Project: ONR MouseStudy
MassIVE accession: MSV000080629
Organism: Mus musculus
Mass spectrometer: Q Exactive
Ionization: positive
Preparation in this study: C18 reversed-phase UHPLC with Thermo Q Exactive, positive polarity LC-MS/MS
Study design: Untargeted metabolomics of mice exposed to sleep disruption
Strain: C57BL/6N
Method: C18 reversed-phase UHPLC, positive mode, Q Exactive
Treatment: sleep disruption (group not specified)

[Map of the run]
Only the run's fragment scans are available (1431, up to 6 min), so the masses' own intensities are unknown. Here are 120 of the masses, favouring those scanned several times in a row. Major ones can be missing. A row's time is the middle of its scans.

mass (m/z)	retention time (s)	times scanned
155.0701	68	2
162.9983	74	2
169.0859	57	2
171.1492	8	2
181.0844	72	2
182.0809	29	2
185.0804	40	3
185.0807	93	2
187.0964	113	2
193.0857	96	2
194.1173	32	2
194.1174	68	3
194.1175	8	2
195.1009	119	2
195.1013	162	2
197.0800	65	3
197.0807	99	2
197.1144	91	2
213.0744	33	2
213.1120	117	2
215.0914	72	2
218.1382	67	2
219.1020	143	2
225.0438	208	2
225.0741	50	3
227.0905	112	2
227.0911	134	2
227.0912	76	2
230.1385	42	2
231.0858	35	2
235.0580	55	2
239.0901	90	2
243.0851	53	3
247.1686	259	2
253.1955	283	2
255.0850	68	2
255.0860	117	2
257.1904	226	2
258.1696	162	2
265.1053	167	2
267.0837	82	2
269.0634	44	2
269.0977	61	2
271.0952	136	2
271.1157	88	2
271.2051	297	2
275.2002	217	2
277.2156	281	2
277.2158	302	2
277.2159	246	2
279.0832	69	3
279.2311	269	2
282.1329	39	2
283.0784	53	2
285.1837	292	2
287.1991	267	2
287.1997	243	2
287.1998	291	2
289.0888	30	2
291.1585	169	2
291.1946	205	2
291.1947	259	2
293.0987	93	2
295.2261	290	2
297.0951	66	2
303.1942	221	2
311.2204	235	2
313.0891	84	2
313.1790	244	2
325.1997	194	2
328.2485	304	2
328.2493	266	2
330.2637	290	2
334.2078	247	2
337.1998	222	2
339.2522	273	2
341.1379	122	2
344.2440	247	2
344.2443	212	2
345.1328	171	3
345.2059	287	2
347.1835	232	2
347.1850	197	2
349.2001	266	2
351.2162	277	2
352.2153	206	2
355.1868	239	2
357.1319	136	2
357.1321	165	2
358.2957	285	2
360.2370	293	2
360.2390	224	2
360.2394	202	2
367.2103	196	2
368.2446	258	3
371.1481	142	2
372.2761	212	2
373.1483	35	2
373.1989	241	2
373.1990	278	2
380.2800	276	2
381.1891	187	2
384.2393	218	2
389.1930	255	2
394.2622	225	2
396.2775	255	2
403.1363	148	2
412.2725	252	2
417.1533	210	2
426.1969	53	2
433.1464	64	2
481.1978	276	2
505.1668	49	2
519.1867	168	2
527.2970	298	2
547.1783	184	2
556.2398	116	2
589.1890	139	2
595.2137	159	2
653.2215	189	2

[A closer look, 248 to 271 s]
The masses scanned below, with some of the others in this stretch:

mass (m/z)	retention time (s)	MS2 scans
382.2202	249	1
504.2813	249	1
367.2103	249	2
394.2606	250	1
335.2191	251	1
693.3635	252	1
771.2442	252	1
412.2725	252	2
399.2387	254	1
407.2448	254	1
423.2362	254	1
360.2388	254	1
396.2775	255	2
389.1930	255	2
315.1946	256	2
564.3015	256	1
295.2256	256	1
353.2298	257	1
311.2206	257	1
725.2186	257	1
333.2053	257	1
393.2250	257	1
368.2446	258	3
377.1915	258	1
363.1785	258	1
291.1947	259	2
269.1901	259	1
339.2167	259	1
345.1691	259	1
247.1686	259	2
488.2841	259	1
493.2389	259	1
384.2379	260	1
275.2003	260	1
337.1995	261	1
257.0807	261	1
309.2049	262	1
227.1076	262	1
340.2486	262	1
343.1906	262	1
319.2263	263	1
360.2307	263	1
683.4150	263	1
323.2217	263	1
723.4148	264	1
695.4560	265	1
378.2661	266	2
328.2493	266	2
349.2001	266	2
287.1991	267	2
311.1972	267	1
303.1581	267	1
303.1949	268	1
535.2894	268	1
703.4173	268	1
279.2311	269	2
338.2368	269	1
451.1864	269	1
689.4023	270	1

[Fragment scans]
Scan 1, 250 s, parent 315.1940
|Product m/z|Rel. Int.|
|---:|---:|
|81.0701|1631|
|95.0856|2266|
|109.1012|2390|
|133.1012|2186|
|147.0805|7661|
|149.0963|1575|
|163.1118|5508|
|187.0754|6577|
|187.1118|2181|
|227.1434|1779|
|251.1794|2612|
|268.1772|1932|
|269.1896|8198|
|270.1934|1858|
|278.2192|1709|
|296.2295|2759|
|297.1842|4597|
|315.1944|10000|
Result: Composition C20H27O3+; not identified further. Estimated probability 1.00.
Peak formulas, by exact mass:
315.1944 precursor
297.1842 C20H25O2+ (H2O lost)
269.1896 C19H25O+ (CH2O2 lost)
251.1794 C19H23+ (CH2O2 + H2O lost)
227.1434 C16H19O+ (C4H8O2 lost)
187.1118 C13H15O+
187.0754 C12H11O2+
163.1118 C11H15O+
149.0963 C10H13O+
147.0805 C10H11O+
133.1012 C10H13+
109.1012 C8H13+
95.0856 C7H11+
81.0701 C6H9+

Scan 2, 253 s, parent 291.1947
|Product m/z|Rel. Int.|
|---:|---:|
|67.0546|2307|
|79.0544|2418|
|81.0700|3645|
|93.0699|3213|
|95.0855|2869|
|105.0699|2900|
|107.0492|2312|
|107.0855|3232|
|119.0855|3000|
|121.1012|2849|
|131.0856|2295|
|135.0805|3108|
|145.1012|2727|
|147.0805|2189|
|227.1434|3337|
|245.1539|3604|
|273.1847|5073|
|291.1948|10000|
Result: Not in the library, but it fragments like 8-[3-oxo-2-[(E)-pent-2-enyl]cyclopenten-1-yl]octanoic acid (CCC=CCC1=C(CCCCCCCC(=O)O)CCC1=O) offset by -2.0157 = -H2. (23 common, 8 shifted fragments) Formula C18H26O3, [M+H]+. The scaffold is a hypothesis.
Peak formulas, by exact mass:
291.1948 precursor
273.1847 C18H25O2+ (H2O lost)
147.0805 C10H11O+
145.1012 C11H13+
135.0805 C9H11O+
131.0856 C10H11+
121.1012 C9H13+
119.0855 C9H11+
107.0855 C8H11+
107.0492 C7H7O+
105.0699 C8H9+
95.0855 C7H11+
93.0699 C7H9+
81.0700 C6H9+
79.0544 C6H7+

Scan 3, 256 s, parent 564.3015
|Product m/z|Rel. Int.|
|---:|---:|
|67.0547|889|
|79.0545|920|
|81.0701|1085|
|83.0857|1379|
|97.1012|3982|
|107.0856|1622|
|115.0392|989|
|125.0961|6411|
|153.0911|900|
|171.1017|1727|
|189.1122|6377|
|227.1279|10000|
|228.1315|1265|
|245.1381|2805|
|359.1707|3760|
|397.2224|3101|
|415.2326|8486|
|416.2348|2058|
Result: Tentative composition C26H46NO12+. This spectrum alone may not be enough to confirm it. Estimated probability 0.56.
Peak formulas, by exact mass:
415.2326 C21H35O8+
397.2224 C21H33O7+
359.1707 C17H27O8+
245.1381 C12H21O5+
227.1279 C12H19O4+
189.1122 C9H17O4+
171.1017 C9H15O3+
153.0911 C9H13O2+
125.0961 C8H13O+
115.0392 C5H7O3+
107.0856 C8H11+
97.1012 C7H13+
83.0857 C6H11+
81.0701 C6H9+
79.0545 C6H7+
67.0547 C5H7+

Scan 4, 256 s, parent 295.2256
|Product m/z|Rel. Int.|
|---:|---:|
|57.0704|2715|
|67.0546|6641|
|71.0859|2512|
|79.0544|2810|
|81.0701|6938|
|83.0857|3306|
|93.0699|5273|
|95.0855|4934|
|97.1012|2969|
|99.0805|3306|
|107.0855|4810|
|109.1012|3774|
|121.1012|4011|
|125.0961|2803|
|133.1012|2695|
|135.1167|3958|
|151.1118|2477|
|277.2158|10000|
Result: Composition C18H31O3+; not identified further. Estimated probability 1.00.
Peak formulas, by exact mass:
277.2158 C18H29O2+ (H2O lost)
151.1118 C10H15O+
135.1167 C10H15+
133.1012 C10H13+
125.0961 C8H13O+
121.1012 C9H13+
109.1012 C8H13+
107.0855 C8H11+
99.0805 C6H11O+
97.1012 C7H13+
95.0855 C7H11+
93.0699 C7H9+
83.0857 C6H11+
81.0701 C6H9+
79.0544 C6H7+
71.0859 C5H11+
67.0546 C5H7+
57.0704 C4H9+

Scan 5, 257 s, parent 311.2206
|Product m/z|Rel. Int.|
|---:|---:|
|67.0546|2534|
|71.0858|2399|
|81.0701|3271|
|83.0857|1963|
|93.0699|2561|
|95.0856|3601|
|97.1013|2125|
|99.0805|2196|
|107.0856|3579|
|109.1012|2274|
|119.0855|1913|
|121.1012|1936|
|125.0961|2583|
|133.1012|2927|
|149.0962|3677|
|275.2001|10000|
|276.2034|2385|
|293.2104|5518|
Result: Composition C18H31O4+; not identified further. Estimated probability 1.00.
Peak formulas, by exact mass:
293.2104 C18H29O3+ (H2O lost)
275.2001 C18H27O2+ (2 H2O lost)
149.0962 C10H13O+
133.1012 C10H13+
125.0961 C8H13O+
121.1012 C9H13+
119.0855 C9H11+
109.1012 C8H13+
107.0856 C8H11+
99.0805 C6H11O+
97.1013 C7H13+
95.0856 C7H11+
93.0699 C7H9+
83.0857 C6H11+
81.0701 C6H9+
71.0858 C5H11+
67.0546 C5H7+

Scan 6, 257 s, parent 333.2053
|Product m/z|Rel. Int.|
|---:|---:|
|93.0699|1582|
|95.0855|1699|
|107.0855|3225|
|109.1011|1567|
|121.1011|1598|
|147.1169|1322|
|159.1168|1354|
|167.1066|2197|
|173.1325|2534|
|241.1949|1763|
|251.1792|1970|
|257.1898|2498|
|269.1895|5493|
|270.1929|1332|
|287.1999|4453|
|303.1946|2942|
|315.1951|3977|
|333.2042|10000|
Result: Composition C20H29O4+; not identified further. Estimated probability 1.00.
Peak formulas, by exact mass:
333.2042 precursor
315.1951 C20H27O3+ (H2O lost)
303.1946 C19H27O3+ (CH2O lost)
287.1999 C19H27O2+ (CH2O2 lost)
269.1895 C19H25O+ (CH2O2 + H2O lost)
257.1898 C18H25O+ (C2H4O3 lost)
251.1792 C19H23+
241.1949 C18H25+ (C2H4O4 lost)
173.1325 C13H17+
167.1066 C10H15O2+
159.1168 C12H15+
147.1169 C11H15+
121.1011 C9H13+
109.1011 C8H13+
107.0855 C8H11+
95.0855 C7H11+
93.0699 C7H9+

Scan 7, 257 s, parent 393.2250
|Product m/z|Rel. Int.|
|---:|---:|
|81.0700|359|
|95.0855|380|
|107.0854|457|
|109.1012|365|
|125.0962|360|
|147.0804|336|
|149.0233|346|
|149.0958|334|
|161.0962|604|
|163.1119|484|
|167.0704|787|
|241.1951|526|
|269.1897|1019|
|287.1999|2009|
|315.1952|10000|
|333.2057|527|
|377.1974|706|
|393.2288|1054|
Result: Tentative composition C22H33O6+. Estimated probability 0.61. Class: Prenol lipids.
Peak formulas, by exact mass:
393.2288 precursor
377.1974 C21H29O6+ (CH4 lost)
333.2057 C20H29O4+ (C2H4O2 lost)
315.1952 C20H27O3+ (C2H6O3 lost)
287.1999 C19H27O2+
269.1897 C19H25O+
241.1951 C18H25+
167.0704 C9H11O3+
163.1119 C11H15O+
161.0962 C11H13O+
107.0854 C8H11+

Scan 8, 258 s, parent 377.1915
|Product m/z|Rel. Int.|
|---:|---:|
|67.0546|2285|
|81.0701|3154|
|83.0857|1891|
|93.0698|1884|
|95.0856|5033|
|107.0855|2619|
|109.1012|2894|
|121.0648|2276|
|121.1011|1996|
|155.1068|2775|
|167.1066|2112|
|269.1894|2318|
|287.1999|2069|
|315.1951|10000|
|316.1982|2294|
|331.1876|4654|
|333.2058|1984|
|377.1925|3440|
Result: Tentative composition C19H30NaO6+. This ion alone may not settle the call. Estimated probability 0.74.
Peak formulas, by exact mass:
377.1925 precursor
331.1876 C18H28NaO4+ (CH2O2 lost)
167.1066 C10H15O2+
155.1068 C9H15O2+
121.1011 C9H13+
121.0648 C8H9O+
109.1012 C8H13+
107.0855 C8H11+
95.0856 C7H11+
93.0698 C7H9+
83.0857 C6H11+
81.0701 C6H9+
67.0546 C5H7+

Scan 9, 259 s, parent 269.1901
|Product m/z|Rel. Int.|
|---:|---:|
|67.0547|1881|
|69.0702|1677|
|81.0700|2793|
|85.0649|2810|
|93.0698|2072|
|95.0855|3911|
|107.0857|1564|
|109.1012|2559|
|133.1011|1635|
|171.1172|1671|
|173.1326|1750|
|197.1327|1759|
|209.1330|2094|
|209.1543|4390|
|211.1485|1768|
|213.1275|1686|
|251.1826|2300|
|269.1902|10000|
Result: Tentative composition C19H25O+. Estimated probability 0.57.
Peak formulas, by exact mass:
269.1902 precursor
213.1275 C15H17O+ (C4H8 lost)
211.1485 C16H19+ (C3H6O lost)
209.1330 C16H17+ (C3H8O lost)
197.1327 C15H17+ (C4H8O lost)
173.1326 C13H17+ (C6H8O lost)
171.1172 C13H15+ (C6H10O lost)
133.1011 C10H13+
109.1012 C8H13+
107.0857 C8H11+
95.0855 C7H11+
93.0698 C7H9+
85.0649 C5H9O+
81.0700 C6H9+
69.0702 C5H9+
67.0547 C5H7+

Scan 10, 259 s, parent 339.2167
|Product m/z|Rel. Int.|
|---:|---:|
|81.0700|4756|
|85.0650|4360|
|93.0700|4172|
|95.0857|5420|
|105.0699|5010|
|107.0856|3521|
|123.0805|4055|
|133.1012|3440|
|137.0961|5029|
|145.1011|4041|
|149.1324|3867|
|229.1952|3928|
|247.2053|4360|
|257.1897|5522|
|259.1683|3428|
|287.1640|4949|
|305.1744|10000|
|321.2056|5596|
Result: Composition C19H31O5+; not identified further. Estimated probability 0.99.
Peak formulas, by exact mass:
321.2056 C19H29O4+ (H2O lost)
305.1744 C18H25O4+
287.1640 C18H23O3+
259.1683 C17H23O2+
257.1897 C18H25O+
247.2053 C17H27O+ (C2H4O4 lost)
229.1952 C17H25+
149.1324 C11H17+
145.1011 C11H13+
137.0961 C9H13O+
133.1012 C10H13+
123.0805 C8H11O+
107.0856 C8H11+
105.0699 C8H9+
95.0857 C7H11+
93.0700 C7H9+
85.0650 C5H9O+
81.0700 C6H9+

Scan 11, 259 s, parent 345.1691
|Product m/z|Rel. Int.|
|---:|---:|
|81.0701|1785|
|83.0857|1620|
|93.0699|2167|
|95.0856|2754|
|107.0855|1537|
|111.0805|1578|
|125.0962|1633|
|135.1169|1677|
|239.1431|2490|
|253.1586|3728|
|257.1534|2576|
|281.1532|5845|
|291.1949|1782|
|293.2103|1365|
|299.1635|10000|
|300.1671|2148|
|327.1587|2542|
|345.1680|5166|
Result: Composition C20H25O5+; not identified further. Estimated probability 0.99.
Peak formulas, by exact mass:
345.1680 precursor
327.1587 C20H23O4+ (H2O lost)
299.1635 C19H23O3+ (CH2O2 lost)
281.1532 C19H21O2+ (CH2O2 + H2O lost)
257.1534 C17H21O2+ (C3H4O3 lost)
253.1586 C18H21O+ (C2H4O4 lost)
239.1431 C17H19O+
135.1169 C10H15+
125.0962 C8H13O+
111.0805 C7H11O+
107.0855 C8H11+
95.0856 C7H11+
93.0699 C7H9+
83.0857 C6H11+
81.0701 C6H9+

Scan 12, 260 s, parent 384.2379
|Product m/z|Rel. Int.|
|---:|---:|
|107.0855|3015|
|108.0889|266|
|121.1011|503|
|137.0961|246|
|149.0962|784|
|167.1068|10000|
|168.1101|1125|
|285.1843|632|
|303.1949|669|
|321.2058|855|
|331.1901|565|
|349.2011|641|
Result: Level 3: related to the [M+NH4]+ ion of 9-hydroxy-7-(2-hydroxypropan-2-yl)-1,4a-dimethyl-2,3,4,9,10,10a-hexahydrophenanthrene-1-carboxylic acid, CC(C)(O)c1ccc2c(c1)C(O)CC1C(C)(C(=O)O)CCCC21C, with +H2O2 (+34.0055 Da). 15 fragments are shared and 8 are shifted. Formula C20H30O6, [M+NH4]+. Most simply two hydroxyls across a double bond, position undetermined. The scaffold is a hypothesis.
Peak formulas, by exact mass:
349.2011 C20H29O5+ (H2O + NH3 lost)
331.1901 C20H27O4+ (2 H2O + NH3 lost)
321.2058 C19H29O4+ (CH5NO2 lost)
303.1949 C19H27O3+
285.1843 C19H25O2+
167.1068 C10H15O2+
149.0962 C10H13O+
121.1011 C9H13+
107.0855 C8H11+

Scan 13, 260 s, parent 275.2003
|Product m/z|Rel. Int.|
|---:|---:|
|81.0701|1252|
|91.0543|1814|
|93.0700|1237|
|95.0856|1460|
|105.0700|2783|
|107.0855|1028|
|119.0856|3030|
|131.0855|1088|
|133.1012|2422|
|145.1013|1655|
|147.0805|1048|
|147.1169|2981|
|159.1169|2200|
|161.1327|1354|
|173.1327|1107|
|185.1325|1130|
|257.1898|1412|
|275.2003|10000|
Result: Composition C18H27O2+; not identified further. Estimated probability 1.00.
Peak formulas, by exact mass:
275.2003 precursor
257.1898 C18H25O+ (H2O lost)
185.1325 C14H17+ (C4H10O2 lost)
173.1327 C13H17+
161.1327 C12H17+
159.1169 C12H15+
147.1169 C11H15+
147.0805 C10H11O+
145.1013 C11H13+
133.1012 C10H13+
131.0855 C10H11+
119.0856 C9H11+
107.0855 C8H11+
105.0700 C8H9+
95.0856 C7H11+
93.0700 C7H9+
91.0543 C7H7+
81.0701 C6H9+

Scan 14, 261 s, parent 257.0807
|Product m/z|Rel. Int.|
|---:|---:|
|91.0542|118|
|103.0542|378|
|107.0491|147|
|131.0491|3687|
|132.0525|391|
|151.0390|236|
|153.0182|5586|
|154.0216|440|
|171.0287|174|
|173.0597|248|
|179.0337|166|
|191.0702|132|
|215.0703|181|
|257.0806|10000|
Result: Level 2: Pinocembrin | C15H12O4 | [M+H]+ | O=C1CC(c2ccccc2)Oc2cc(O)cc(O)c21. Belongs to Phenylpropanoids and polyketides / Flavonoids.
Peak formulas, by exact mass:
257.0806 precursor
215.0703 C13H11O3+ (C2H2O lost)
191.0702 C11H11O3+ (C4H2O lost)
179.0337 C9H7O4+ from *C1CC(=O)c2c(O)cc(O)cc2O1
173.0597 C11H9O2+ (C4H4O2 lost)
153.0182 C7H5O4+
151.0390 C8H7O3+
131.0491 C9H7O+
107.0491 C7H7O+
103.0542 C8H7+

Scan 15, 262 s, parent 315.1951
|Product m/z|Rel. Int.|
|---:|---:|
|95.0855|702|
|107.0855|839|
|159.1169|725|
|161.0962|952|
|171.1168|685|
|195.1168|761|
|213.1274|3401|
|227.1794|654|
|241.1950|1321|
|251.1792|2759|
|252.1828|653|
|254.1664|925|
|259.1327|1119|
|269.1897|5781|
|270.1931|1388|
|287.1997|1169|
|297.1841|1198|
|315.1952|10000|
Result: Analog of 7-oxo-13-epi-pimara-8,15-dien-18-oic acid (C=CC1(C)CCC2=C(C1)C(=O)CC1C(C)(C(=O)O)CCCC21C); mass difference -2.0157, -H2. (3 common, 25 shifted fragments) That gives C20H26O3 ([M+H]+). Suggests two fewer hydrogens (one more ring or double bond). The link is tentative.
Peak formulas, by exact mass:
315.1952 precursor
297.1841 C20H25O2+ (H2O lost)
269.1897 C19H25O+ (CH2O2 lost)
259.1327 C16H19O3+ (C4H8 lost)
251.1792 C19H23+ (CH2O2 + H2O lost)
241.1950 C18H25+ (C2H2O3 lost)
227.1794 C17H23+ (C3H4O3 lost)
213.1274 C15H17O+
195.1168 C15H15+
171.1168 C13H15+
161.0962 C11H13O+
159.1169 C12H15+
107.0855 C8H11+
95.0855 C7H11+

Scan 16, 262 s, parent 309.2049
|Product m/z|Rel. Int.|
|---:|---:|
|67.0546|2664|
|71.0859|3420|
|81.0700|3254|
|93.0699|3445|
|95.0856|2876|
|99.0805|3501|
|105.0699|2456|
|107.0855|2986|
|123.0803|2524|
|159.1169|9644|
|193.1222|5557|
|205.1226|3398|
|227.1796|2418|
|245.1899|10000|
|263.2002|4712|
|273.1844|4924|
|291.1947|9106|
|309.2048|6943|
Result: Composition C18H29O4+; not identified further. Estimated probability 0.99.
Peak formulas, by exact mass:
309.2048 precursor
291.1947 C18H27O3+ (H2O lost)
273.1844 C18H25O2+ (2 H2O lost)
263.2002 C17H27O2+ (CH2O2 lost)
245.1899 C17H25O+ (CH2O2 + H2O lost)
227.1796 C17H23+
205.1226 C13H17O2+
193.1222 C12H17O2+
159.1169 C12H15+
123.0803 C8H11O+
107.0855 C8H11+
105.0699 C8H9+
99.0805 C6H11O+
95.0856 C7H11+
93.0699 C7H9+
81.0700 C6H9+
71.0859 C5H11+
67.0546 C5H7+

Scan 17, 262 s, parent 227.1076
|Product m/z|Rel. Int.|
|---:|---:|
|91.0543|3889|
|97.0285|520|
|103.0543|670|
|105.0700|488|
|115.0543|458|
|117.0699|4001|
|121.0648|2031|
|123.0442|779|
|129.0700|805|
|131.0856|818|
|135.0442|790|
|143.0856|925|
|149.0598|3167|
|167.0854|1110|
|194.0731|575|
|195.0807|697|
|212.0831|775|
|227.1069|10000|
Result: Composition C15H15O2+; not identified further. Estimated probability 1.00.
Peak formulas, by exact mass:
227.1069 precursor
212.0831 C14H12O2+•
195.0807 C14H11O+ (CH4O lost)
194.0731 C14H10O+•
167.0854 C13H11+ (C2H4O2 lost)
149.0598 C9H9O2+ (C6H6 lost)
143.0856 C11H11+ (C4H4O2 lost)
135.0442 C8H7O2+ (C7H8 lost)
131.0856 C10H11+ (C5H4O2 lost)
129.0700 C10H9+ (C5H6O2 lost)
123.0442 C7H7O2+
121.0648 C8H9O+
117.0699 C9H9+
115.0543 C9H7+
105.0700 C8H9+
103.0543 C8H7+
97.0285 C5H5O2+
91.0543 C7H7+

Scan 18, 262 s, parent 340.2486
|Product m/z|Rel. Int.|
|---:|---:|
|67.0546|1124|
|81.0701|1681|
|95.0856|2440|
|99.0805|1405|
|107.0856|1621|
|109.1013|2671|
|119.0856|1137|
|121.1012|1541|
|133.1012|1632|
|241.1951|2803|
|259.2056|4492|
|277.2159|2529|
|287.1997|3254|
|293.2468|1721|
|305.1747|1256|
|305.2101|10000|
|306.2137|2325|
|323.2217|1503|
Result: C19H34NO4+; most likely C19H30O4 as [M+NH4]+. No structure assigned. Estimated probability 0.96.
Peak formulas, by exact mass:
323.2217 C19H31O4+ (NH3 lost)
305.2101 C19H29O3+ (H2O + NH3 lost)
287.1997 C19H27O2+ (2 H2O + NH3 lost)
277.2159 C18H29O2+ (CH5NO2 lost)
259.2056 C18H27O+
241.1951 C18H25+
133.1012 C10H13+
121.1012 C9H13+
119.0856 C9H11+
109.1013 C8H13+
107.0856 C8H11+
99.0805 C6H11O+
95.0856 C7H11+
81.0701 C6H9+
67.0546 C5H7+

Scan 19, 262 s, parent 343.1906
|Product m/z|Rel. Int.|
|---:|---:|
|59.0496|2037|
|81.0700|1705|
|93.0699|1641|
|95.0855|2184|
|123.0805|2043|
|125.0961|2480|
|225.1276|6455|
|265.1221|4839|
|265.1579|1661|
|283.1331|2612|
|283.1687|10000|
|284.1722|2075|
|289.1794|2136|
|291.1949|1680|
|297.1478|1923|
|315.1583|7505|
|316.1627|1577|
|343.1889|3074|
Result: Tentative composition C21H27O4+. Estimated probability 0.63.
Peak formulas, by exact mass:
343.1889 precursor
315.1583 C19H23O4+ (C2H4 lost)
297.1478 C19H21O3+ (C2H6O lost)
289.1794 C18H25O3+ (C3H2O lost)
283.1687 C19H23O2+ (C2H4O2 lost)
283.1331 C18H19O3+ (C3H8O lost)
265.1579 C19H21O+ (C2H6O3 lost)
265.1221 C18H17O2+
225.1276 C16H17O+
125.0961 C8H13O+
123.0805 C8H11O+
95.0855 C7H11+
93.0699 C7H9+
81.0700 C6H9+
59.0496 C3H7O+

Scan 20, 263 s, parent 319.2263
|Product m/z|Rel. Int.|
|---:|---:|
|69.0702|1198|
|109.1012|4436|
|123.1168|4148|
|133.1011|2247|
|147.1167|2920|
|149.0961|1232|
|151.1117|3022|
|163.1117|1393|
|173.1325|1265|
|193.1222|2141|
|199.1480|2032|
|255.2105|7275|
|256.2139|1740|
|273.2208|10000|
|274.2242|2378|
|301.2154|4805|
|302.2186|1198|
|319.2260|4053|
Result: Composition C20H31O3+; not identified further. Estimated probability 1.00. Class: Prenol lipids.
Peak formulas, by exact mass:
319.2260 precursor
301.2154 C20H29O2+ (H2O lost)
273.2208 C19H29O+ (CH2O2 lost)
255.2105 C19H27+ (CH2O2 + H2O lost)
199.1480 C15H19+
193.1222 C12H17O2+
173.1325 C13H17+
163.1117 C11H15O+
151.1117 C10H15O+
149.0961 C10H13O+
147.1167 C11H15+
133.1011 C10H13+
123.1168 C9H15+
109.1012 C8H13+
69.0702 C5H9+

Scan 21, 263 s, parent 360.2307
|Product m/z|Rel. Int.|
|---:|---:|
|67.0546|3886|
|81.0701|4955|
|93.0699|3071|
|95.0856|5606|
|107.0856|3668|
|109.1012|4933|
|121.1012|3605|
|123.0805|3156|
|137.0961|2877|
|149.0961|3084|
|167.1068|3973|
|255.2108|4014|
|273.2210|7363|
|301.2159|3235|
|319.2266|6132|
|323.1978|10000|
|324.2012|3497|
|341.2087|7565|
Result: Low-mass fragments fit 121.1012 C9H13+, 109.1012 C8H13+, 107.0856 C8H11+, 95.0856 C7H11+, 93.0699 C7H9+, 81.0701 C6H9+, 67.0546 C5H7+.

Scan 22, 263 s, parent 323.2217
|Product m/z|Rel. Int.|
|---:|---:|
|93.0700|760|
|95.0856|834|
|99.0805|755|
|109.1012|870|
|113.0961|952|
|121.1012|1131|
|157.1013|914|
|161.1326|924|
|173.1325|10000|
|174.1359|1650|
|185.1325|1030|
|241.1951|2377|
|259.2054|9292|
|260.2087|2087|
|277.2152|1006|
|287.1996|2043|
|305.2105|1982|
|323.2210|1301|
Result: Comes out with scan 18, and together they fit one molecule, C19H30O4, as [M+NH4]+ there and [M+H]+ here. The ion is then C19H31O4+.
Peak formulas, by exact mass:
323.2210 precursor
305.2105 C19H29O3+ (H2O lost)
287.1996 C19H27O2+ (2 H2O lost)
277.2152 C18H29O2+ (CH2O2 lost)
259.2054 C18H27O+ (CH2O2 + H2O lost)
241.1951 C18H25+
173.1325 C13H17+
161.1326 C12H17+
157.1013 C12H13+
121.1012 C9H13+
113.0961 C7H13O+
109.1012 C8H13+
99.0805 C6H11O+
95.0856 C7H11+
93.0700 C7H9+

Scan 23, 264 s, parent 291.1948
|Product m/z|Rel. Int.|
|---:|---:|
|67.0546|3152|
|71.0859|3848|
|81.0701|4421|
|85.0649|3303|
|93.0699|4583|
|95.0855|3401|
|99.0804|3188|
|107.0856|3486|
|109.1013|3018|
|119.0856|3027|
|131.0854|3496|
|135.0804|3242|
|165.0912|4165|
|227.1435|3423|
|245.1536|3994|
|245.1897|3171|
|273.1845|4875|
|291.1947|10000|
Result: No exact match. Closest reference: FA 18:4;O ([M+H-H2O]+ 275.2006), shifted by +15.9949 (+O). (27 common, 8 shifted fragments) Ion formula C18H27O3+. The scaffold is a hypothesis.
Peak formulas, by exact mass:
291.1947 precursor
273.1845 C18H25O2+ (H2O lost)
245.1897 C17H25O+ (CH2O2 lost)
165.0912 C10H13O2+
135.0804 C9H11O+
131.0854 C10H11+
119.0856 C9H11+
109.1013 C8H13+
107.0856 C8H11+
99.0804 C6H11O+
95.0855 C7H11+
93.0699 C7H9+
85.0649 C5H9O+
81.0701 C6H9+
67.0546 C5H7+

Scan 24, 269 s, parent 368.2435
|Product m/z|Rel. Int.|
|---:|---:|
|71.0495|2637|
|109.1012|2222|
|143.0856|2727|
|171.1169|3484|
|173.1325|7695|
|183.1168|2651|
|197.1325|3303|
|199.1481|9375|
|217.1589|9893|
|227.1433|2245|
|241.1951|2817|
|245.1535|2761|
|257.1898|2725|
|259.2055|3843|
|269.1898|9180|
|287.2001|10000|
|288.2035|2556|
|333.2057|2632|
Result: C20H34NO5+; most likely C20H30O5 as [M+NH4]+. No structure assigned. Estimated probability 0.98.
Peak formulas, by exact mass:
333.2057 C20H29O4+ (H2O + NH3 lost)
287.2001 C19H27O2+
269.1898 C19H25O+
259.2055 C18H27O+
257.1898 C18H25O+
241.1951 C18H25+
217.1589 C15H21O+
199.1481 C15H19+
197.1325 C15H17+
183.1168 C14H15+
173.1325 C13H17+
171.1169 C13H15+
143.0856 C11H11+
109.1012 C8H13+
71.0495 C4H7O+

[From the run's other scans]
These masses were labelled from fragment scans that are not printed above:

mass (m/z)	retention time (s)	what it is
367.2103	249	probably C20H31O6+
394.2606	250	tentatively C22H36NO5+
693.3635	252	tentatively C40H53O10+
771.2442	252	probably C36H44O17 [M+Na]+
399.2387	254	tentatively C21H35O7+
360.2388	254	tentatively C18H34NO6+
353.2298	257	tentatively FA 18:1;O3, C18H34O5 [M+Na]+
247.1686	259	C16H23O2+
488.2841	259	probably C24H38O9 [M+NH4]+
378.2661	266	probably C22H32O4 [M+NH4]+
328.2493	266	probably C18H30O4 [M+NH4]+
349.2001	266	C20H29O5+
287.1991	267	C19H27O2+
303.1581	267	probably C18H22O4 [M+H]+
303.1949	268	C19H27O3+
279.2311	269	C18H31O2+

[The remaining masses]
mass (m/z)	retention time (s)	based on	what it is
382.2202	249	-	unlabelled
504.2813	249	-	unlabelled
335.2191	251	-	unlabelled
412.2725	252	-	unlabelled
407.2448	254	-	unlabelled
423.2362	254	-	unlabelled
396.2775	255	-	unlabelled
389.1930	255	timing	probably [M+Na]+ of the molecule that gives 384.2379 (C20H30O6)
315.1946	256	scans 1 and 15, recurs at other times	probably C20H26O3 [M+H]+ (perhaps background, or a peak's tail)
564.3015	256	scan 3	tentatively C26H46NO12+
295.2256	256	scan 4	C18H31O3+
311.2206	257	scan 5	C18H31O4+
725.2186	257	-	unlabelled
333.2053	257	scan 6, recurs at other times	C20H29O4+ (perhaps background, or a peak's tail)
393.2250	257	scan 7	tentatively C22H33O6+
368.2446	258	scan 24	probably C20H30O5 [M+NH4]+
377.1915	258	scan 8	tentatively C19H30NaO6+
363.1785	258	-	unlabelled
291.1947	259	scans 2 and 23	probably C18H26O3 [M+H]+
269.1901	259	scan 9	tentatively C19H25O+
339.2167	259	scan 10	C19H31O5+
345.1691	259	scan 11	C20H25O5+
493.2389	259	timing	probably [M+Na]+ of the molecule that gives 488.2841 (C24H38O9)
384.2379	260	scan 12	probably C20H30O6 [M+NH4]+
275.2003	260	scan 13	C18H27O2+
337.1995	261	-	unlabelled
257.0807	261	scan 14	putatively Pinocembrin, C15H12O4 [M+H]+
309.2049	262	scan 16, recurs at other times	C18H29O4+ (perhaps background, or a peak's tail)
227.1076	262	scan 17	C15H15O2+
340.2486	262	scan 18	probably C19H30O4 [M+NH4]+
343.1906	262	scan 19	tentatively C21H27O4+
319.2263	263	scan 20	C20H31O3+
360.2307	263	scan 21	unlabelled
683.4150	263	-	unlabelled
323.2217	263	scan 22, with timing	probably [M+H]+ of the molecule that gives 340.2486 (C19H30O4)
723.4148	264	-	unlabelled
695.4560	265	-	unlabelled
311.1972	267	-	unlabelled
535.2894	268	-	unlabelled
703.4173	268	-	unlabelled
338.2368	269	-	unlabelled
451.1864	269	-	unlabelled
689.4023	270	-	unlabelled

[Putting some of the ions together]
- At 259 s, 2 masses probably come from one molecule, C24H38O9: 488.2841 [M+NH4]+ and 493.2389 [M+Na]+.
- At 260 s, 2 masses probably come from one molecule, C20H30O6: 384.2379 [M+NH4]+ and 389.1930 [M+Na]+.
- At 262 s, 2 masses probably come from one molecule, C19H30O4: 340.2486 [M+NH4]+ and 323.2217 [M+H]+.